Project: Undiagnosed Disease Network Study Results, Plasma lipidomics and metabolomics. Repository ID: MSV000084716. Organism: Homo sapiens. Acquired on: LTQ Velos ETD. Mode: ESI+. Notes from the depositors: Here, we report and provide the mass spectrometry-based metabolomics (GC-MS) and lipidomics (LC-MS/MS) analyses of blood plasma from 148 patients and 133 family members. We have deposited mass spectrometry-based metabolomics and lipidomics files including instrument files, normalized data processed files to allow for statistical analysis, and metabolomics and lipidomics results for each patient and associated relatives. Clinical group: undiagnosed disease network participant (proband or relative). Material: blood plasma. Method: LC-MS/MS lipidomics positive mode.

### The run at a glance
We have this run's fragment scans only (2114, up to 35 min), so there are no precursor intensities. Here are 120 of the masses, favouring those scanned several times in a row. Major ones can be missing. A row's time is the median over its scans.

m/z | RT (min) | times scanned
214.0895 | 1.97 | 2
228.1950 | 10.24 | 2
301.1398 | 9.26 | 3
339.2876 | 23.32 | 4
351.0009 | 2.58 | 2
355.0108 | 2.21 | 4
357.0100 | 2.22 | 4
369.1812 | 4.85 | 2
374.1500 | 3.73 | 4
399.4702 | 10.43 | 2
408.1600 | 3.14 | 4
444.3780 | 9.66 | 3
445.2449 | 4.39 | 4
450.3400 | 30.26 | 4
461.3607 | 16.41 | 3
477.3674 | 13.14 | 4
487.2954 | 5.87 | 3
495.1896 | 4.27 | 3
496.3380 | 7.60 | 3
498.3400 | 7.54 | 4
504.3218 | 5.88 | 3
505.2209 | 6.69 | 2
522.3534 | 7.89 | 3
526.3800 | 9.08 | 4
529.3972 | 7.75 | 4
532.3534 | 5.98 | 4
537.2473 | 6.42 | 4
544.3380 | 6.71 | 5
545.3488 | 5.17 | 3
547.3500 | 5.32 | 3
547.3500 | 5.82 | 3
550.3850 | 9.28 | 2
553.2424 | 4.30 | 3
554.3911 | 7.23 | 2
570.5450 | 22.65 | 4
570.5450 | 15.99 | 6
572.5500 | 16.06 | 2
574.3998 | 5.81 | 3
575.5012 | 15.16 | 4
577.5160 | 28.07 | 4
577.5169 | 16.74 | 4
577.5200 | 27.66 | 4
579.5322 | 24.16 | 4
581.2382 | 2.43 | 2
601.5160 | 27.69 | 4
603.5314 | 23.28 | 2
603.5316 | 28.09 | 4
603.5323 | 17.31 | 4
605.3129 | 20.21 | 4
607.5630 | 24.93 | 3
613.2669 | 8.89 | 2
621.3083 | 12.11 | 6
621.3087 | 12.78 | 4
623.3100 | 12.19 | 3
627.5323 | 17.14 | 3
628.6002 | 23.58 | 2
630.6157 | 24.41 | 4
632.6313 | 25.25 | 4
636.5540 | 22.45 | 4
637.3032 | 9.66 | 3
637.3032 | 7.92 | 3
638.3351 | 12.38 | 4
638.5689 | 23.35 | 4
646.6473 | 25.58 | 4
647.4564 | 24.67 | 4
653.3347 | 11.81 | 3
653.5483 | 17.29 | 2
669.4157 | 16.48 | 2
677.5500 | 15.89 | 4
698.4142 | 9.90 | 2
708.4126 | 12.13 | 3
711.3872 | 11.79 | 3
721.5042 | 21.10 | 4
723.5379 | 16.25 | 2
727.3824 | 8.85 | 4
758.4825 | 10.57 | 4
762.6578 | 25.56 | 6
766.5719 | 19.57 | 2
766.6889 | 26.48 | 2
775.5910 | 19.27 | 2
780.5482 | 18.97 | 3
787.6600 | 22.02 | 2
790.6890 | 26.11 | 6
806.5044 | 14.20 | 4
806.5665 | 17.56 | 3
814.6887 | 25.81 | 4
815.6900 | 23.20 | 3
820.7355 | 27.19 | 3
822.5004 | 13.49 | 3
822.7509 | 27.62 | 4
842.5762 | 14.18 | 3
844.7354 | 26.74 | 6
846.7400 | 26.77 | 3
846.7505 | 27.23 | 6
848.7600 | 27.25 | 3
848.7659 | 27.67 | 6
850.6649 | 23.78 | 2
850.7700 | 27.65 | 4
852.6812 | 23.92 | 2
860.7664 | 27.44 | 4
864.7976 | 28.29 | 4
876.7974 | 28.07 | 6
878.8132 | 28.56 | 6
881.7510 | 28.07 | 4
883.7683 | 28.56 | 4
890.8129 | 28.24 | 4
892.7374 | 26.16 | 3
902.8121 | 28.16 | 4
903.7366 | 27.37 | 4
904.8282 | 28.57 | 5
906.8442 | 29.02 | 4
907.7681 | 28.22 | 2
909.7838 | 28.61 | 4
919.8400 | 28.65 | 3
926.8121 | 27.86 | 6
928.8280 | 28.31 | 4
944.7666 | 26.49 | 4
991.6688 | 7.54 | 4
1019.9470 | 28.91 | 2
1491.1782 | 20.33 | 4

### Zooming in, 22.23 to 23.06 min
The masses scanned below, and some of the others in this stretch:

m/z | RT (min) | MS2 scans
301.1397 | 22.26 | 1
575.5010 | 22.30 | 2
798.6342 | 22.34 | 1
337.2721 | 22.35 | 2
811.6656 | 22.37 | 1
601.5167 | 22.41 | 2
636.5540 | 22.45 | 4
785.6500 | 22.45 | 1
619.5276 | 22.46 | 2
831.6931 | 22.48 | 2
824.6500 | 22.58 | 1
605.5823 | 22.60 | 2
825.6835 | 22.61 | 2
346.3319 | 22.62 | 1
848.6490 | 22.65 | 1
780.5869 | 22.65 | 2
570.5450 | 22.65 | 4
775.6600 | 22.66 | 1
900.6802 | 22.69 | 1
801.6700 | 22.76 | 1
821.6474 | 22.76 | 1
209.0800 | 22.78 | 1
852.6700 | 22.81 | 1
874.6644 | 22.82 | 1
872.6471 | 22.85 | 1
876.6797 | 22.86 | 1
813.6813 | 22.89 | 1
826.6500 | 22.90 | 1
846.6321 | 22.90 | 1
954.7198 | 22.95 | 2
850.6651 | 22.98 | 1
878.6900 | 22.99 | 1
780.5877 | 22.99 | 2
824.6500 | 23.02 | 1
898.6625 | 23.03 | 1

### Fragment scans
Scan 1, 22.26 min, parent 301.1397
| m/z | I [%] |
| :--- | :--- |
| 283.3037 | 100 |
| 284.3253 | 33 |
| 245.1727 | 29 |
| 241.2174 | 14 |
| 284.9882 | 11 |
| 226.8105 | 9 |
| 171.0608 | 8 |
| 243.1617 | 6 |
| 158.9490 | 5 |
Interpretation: Composition C16H22NaO4+; not identified further. This ion alone may not settle the call.

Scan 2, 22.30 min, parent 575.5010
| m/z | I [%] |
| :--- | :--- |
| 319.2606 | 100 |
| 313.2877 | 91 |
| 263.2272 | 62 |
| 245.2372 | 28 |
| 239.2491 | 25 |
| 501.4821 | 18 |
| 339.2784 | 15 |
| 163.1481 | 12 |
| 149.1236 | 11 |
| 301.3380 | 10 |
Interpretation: Ion formula probably C37H67O4+.

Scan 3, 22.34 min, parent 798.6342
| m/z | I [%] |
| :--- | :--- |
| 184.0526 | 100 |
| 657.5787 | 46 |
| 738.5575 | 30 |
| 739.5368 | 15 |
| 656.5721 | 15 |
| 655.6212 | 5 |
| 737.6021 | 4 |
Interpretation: Probably PC O-38:3, C46H88NO7P, as [M+H]+. This scan alone may not settle the call. Confidence 0.75.
Peak assignments:
- m/z 657.5787 C43H77O4+
- m/z 656.5721 C39H79NO4P+ (C7H10O3 lost)

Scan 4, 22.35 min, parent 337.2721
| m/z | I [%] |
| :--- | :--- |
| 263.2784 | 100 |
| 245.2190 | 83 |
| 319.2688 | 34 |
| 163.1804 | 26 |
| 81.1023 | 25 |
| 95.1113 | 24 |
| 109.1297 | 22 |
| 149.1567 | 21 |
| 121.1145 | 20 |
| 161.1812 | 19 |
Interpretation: Composition C21H37O3+; not identified further. This scan alone may not settle the call. Some main peaks are unassigned, so the spectrum may be mixed.

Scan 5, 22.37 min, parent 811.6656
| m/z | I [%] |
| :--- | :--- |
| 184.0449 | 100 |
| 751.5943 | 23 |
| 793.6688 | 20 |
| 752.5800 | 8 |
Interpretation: Ion formula probably C47H92N2O6P+. This scan alone may not settle the call.

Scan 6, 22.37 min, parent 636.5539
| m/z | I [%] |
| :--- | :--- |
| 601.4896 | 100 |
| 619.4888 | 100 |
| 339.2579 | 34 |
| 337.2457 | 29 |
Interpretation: Ion formula probably C39H74NO5+. Some main peaks are unassigned, so the spectrum may be mixed.

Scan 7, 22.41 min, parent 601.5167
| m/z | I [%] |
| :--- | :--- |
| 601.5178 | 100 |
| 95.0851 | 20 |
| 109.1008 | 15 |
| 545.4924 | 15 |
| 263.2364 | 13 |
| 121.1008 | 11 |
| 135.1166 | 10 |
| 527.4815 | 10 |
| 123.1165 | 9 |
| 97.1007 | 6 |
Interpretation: Ion formula probably C39H69O4+. Confidence 0.85.
Peak assignments:
- m/z 601.5178 C39H69O4+ (precursor)
- m/z 545.4924 C36H65O3+ (C3H4O lost)
- m/z 527.4815 C36H63O2+ (C3H6O2 lost)
- m/z 263.2364 C18H31O+
- m/z 135.1166 C10H15+
- m/z 123.1165 C9H15+
- m/z 121.1008 C9H13+
- m/z 109.1008 C8H13+
- m/z 97.1007 C7H13+
- m/z 95.0851 C7H11+

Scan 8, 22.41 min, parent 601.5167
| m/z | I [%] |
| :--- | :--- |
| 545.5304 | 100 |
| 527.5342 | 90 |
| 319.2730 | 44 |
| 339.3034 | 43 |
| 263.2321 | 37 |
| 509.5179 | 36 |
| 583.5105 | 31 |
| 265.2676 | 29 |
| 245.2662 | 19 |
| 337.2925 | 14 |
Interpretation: Ion formula probably C39H69O4+.

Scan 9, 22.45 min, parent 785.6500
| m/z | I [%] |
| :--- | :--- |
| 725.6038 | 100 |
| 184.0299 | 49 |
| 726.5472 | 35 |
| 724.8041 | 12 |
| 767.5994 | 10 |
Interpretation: Ion formula probably C45H90N2O6P+. Confidence 0.72.

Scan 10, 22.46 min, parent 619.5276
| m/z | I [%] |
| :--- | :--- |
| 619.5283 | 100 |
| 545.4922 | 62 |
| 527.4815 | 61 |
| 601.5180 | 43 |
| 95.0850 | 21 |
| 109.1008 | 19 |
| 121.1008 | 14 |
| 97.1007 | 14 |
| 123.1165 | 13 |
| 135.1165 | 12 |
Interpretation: Likely formula C39H70O5 ([M+H]+, ion C39H71O5+). Confidence 0.85.
Peak assignments:
- m/z 619.5283 C39H71O5+ (precursor)
- m/z 601.5180 C39H69O4+ (H2O lost)
- m/z 545.4922 C36H65O3+ (C3H6O2 lost)
- m/z 527.4815 C36H63O2+ (C3H8O3 lost)
- m/z 135.1165 C10H15+
- m/z 123.1165 C9H15+
- m/z 121.1008 C9H13+
- m/z 109.1008 C8H13+
- m/z 97.1007 C7H13+
- m/z 95.0850 C7H11+

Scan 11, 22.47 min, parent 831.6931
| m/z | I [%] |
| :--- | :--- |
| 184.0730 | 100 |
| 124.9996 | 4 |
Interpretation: Likely formula C47H95N2O7P ([M+H]+, ion C47H96N2O7P+). Confidence 0.83.
Peak assignments:
- m/z 184.0730 C5H15NO4P+
- m/z 124.9996 C2H6O4P+

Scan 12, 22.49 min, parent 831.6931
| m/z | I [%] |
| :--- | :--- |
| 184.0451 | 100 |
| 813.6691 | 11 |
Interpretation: Ion formula probably C47H96N2O7P+. This scan alone may not settle the call.

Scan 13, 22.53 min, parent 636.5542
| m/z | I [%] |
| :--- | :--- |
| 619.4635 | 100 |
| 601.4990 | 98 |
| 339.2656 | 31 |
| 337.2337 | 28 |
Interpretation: Composition C39H74NO5+; not identified further. This scan alone may not settle the call. Some main peaks are unassigned, so the spectrum may be mixed.

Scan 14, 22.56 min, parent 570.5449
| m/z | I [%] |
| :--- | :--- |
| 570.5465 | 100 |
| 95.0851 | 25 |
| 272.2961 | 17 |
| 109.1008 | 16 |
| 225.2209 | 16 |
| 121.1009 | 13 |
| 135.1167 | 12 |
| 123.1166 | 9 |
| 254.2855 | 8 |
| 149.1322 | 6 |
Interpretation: Ion formula probably C35H72NO4+. This scan alone may not settle the call. Confidence 0.66.
Peak assignments:
- m/z 570.5465 C35H72NO4+ (precursor)
- m/z 225.2209 C15H29O+
- m/z 149.1322 C11H17+
- m/z 135.1167 C10H15+
- m/z 123.1166 C9H15+
- m/z 121.1009 C9H13+
- m/z 109.1008 C8H13+
- m/z 95.0851 C7H11+

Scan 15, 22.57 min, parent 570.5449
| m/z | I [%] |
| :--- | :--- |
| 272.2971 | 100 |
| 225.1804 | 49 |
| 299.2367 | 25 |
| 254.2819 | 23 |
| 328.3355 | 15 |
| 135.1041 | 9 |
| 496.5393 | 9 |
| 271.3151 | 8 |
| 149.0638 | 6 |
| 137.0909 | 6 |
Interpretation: Ion formula probably C35H72NO4+. This scan alone may not settle the call.

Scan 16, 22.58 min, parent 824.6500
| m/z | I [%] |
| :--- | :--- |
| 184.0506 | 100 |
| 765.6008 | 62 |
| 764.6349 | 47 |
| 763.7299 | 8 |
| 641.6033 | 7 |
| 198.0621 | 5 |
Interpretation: Likely formula C48H90NO7P ([M+H]+, ion C48H91NO7P+). This scan alone may not settle the call. Confidence 0.86.
Peak assignments:
- m/z 765.6008 C45H84NO6P+•
- m/z 184.0506 C12H8O2+•

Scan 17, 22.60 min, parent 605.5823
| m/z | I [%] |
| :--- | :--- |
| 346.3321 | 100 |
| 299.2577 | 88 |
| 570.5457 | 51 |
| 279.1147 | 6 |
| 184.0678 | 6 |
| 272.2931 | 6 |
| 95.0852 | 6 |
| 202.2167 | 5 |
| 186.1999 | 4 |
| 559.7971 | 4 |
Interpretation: Precursor loses H2O + NH3 to 570.5457. Small ions: 95.0852 C7H11+. No formula scored well. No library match.

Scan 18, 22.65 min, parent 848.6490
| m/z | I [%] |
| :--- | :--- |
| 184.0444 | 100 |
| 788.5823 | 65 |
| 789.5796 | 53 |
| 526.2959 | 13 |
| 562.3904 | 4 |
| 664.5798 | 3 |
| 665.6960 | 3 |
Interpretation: Ion formula probably C50H91NO7P+. This scan alone may not settle the call.

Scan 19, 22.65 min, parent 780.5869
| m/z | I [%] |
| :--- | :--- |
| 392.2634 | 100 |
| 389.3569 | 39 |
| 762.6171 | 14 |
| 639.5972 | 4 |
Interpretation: Ion formula probably C45H83NO7P+.

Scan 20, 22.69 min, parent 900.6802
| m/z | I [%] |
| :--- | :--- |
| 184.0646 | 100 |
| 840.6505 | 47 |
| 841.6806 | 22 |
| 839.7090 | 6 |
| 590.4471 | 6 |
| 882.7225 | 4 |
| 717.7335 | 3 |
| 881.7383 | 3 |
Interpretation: Ion formula probably C54H95NO7P+. This scan alone may not settle the call. Confidence 0.74.
Peak assignments:
- m/z 841.6806 C53H94O5P+ (CHNO2 lost)

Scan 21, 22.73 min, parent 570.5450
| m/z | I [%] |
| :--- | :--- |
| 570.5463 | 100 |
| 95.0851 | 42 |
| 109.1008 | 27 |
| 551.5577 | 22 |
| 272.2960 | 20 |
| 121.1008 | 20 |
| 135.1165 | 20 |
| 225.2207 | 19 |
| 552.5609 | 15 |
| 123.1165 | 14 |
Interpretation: Ion formula probably C35H72NO4+. This scan alone may not settle the call. Confidence 0.68.
Peak assignments:
- m/z 570.5463 C35H72NO4+ (precursor)
- m/z 225.2207 C15H29O+
- m/z 135.1165 C10H15+
- m/z 123.1165 C9H15+
- m/z 121.1008 C9H13+
- m/z 109.1008 C8H13+
- m/z 95.0851 C7H11+

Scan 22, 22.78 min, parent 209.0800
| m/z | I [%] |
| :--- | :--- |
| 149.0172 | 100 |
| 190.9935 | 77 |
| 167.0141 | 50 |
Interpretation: Ion formula probably C11H13O4+. This scan alone may not settle the call. Some main peaks are unassigned, so the spectrum may be mixed.

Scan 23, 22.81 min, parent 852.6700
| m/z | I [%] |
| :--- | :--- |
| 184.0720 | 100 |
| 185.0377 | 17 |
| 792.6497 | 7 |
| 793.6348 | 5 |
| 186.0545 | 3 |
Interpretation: A weak lead: PC O-42:5, C50H92NO7P, [M+H]+. What was isolated is the M+2 isotope of that ion. Confidence 0.58.

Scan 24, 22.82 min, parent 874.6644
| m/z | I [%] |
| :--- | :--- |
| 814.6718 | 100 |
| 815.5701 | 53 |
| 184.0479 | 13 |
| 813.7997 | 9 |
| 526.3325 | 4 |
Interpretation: Ion formula probably C52H93NO7P+. This scan alone may not settle the call.

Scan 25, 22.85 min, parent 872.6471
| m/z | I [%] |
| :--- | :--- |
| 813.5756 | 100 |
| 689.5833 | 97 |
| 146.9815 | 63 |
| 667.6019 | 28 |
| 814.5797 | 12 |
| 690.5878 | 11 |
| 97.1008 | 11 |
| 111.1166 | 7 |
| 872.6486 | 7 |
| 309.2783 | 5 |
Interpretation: Likely formula C50H92NO7P ([M+Na]+, ion C50H92NNaO7P+). Confidence 0.96.
Peak assignments:
- m/z 872.6486 C50H92NNaO7P+ (precursor)
- m/z 813.5756 C47H83NaO7P+ (C3H9N lost)
- m/z 667.6019 C45H79O3+
- m/z 309.2783 C20H37O2+
- m/z 146.9815 C2H5NaO4P+
- m/z 111.1166 C8H15+
- m/z 97.1008 C7H13+

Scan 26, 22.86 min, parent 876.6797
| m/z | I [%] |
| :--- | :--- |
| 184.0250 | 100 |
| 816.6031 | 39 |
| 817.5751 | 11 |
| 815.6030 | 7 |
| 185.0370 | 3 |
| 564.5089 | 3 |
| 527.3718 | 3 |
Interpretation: Ion formula probably C52H95NO7P+. This scan alone may not settle the call.

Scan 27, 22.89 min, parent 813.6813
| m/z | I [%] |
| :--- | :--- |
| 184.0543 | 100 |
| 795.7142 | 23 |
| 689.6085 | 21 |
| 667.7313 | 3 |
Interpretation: Ion formula probably C47H94N2O6P+. This scan alone may not settle the call. Some main peaks are unassigned, so the spectrum may be mixed.

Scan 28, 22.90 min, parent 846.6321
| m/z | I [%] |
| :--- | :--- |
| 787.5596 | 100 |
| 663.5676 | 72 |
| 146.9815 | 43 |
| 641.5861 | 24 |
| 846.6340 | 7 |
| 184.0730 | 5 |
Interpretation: A weak lead: PC O-40:4, C48H90NO7P, [M+Na]+. This ion alone may not settle the call. Confidence 0.58.
Peak assignments:
- m/z 846.6340 C48H90NNaO7P+ (precursor)
- m/z 787.5596 C45H81NaO7P+ (C3H9N lost)
- m/z 641.5861 C43H77O3+
- m/z 146.9815 C2H5NaO4P+

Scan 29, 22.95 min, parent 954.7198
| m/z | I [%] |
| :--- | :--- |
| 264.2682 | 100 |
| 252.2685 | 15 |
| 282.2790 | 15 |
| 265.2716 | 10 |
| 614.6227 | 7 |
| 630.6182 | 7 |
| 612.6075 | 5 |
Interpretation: A weak lead: Hex2Cer 42:2;O2, C54H101NO13, [M+H-H2O]+. Confidence 0.60.
Peak assignments:
- m/z 630.6182 C42H80NO2+
- m/z 614.6227 C42H80NO+
- m/z 612.6075 C42H78NO+
- m/z 282.2790 C18H36NO+
- m/z 264.2682 C18H34N+
- m/z 252.2685 C17H34N+

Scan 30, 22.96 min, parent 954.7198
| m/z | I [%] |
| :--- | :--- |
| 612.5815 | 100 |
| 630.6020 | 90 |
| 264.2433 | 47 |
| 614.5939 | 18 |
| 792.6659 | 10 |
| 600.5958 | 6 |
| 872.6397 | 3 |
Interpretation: A weak lead: Hex2Cer 42:2;O2, C54H101NO13, [M+H-H2O]+. This scan alone may not settle the call. Confidence 0.56.
Peak assignments:
- m/z 630.6020 C38H80NO5+
- m/z 612.5815 C42H76O2+•

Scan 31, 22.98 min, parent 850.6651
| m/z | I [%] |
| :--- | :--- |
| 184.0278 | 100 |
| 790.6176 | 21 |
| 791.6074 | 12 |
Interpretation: Ion formula probably C50H93NO7P+. Confidence 0.73.
Peak assignments:
- m/z 184.0278 C8H9O3P+•

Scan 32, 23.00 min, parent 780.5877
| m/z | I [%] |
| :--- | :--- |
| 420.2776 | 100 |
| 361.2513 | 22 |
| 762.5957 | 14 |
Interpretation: Ion formula probably C45H83NO7P+. This scan alone may not settle the call. Confidence 0.68.
Peak assignments:
- m/z 420.2776 C25H41O3P+•
- m/z 361.2513 C26H33O+

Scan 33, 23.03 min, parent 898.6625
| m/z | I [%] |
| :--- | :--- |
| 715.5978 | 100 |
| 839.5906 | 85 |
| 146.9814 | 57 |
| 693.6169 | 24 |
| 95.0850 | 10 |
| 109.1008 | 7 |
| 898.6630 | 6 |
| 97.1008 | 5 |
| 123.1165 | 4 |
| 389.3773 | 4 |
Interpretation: A weak lead: PC O-44:6, C52H94NO7P, [M+Na]+. Confidence 0.67.
Peak assignments:
- m/z 898.6630 C52H94NNaO7P+ (precursor)
- m/z 839.5906 C49H85NaO7P+ (C3H9N lost)
- m/z 693.6169 C47H81O3+
- m/z 146.9814 C2H5NaO4P+
- m/z 123.1165 C9H15+
- m/z 109.1008 C8H13+
- m/z 97.1008 C7H13+
- m/z 95.0850 C7H11+

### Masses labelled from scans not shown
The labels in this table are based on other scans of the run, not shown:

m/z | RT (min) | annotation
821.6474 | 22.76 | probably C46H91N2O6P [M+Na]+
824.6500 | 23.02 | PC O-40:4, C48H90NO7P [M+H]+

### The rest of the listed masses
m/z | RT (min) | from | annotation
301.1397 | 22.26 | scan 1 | probably C16H22NaO4+
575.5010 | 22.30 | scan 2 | tentatively C37H67O4+
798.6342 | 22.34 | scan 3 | likely PC O-38:3, C46H88NO7P [M+H]+
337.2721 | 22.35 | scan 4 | probably C21H37O3+ (the spectrum may be mixed)
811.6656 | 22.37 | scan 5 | tentatively C47H92N2O6P+
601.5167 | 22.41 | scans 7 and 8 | tentatively C39H69O4+
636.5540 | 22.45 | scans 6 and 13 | tentatively C39H74NO5+ (the spectrum may be mixed)
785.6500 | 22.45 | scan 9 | tentatively C45H90N2O6P+
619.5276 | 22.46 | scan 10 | probably C39H70O5 [M+H]+
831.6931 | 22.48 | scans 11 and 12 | probably C47H95N2O7P [M+H]+
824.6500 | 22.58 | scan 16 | probably C48H90NO7P [M+H]+
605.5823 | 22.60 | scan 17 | unknown
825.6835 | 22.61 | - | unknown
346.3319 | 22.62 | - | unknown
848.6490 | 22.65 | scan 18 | tentatively C50H91NO7P+
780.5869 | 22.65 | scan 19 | tentatively C45H83NO7P+
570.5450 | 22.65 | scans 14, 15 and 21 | tentatively C35H72NO4+
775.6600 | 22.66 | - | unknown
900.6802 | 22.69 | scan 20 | tentatively C54H95NO7P+
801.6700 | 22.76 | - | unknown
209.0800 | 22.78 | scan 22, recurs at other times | tentatively C11H13O4+ (the spectrum may be mixed) (perhaps background, or a peak's tail)
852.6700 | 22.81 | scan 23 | perhaps an isotope peak of C50H93NO7P+
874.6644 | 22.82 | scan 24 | tentatively C52H93NO7P+
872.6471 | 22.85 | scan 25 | probably C50H92NO7P [M+Na]+
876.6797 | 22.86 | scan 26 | tentatively C52H95NO7P+
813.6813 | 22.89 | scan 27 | tentatively C47H94N2O6P+ (the spectrum may be mixed)
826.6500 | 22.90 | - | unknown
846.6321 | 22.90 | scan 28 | tentatively PC O-40:4, C48H90NO7P [M+Na]+
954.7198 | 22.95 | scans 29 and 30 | tentatively Hex2Cer 42:2;O2, C54H101NO13 [M+H-H2O]+
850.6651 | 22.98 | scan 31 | tentatively C50H93NO7P+
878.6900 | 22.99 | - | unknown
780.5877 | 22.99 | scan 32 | tentatively C45H83NO7P+
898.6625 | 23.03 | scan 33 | tentatively PC O-44:6, C52H94NO7P [M+Na]+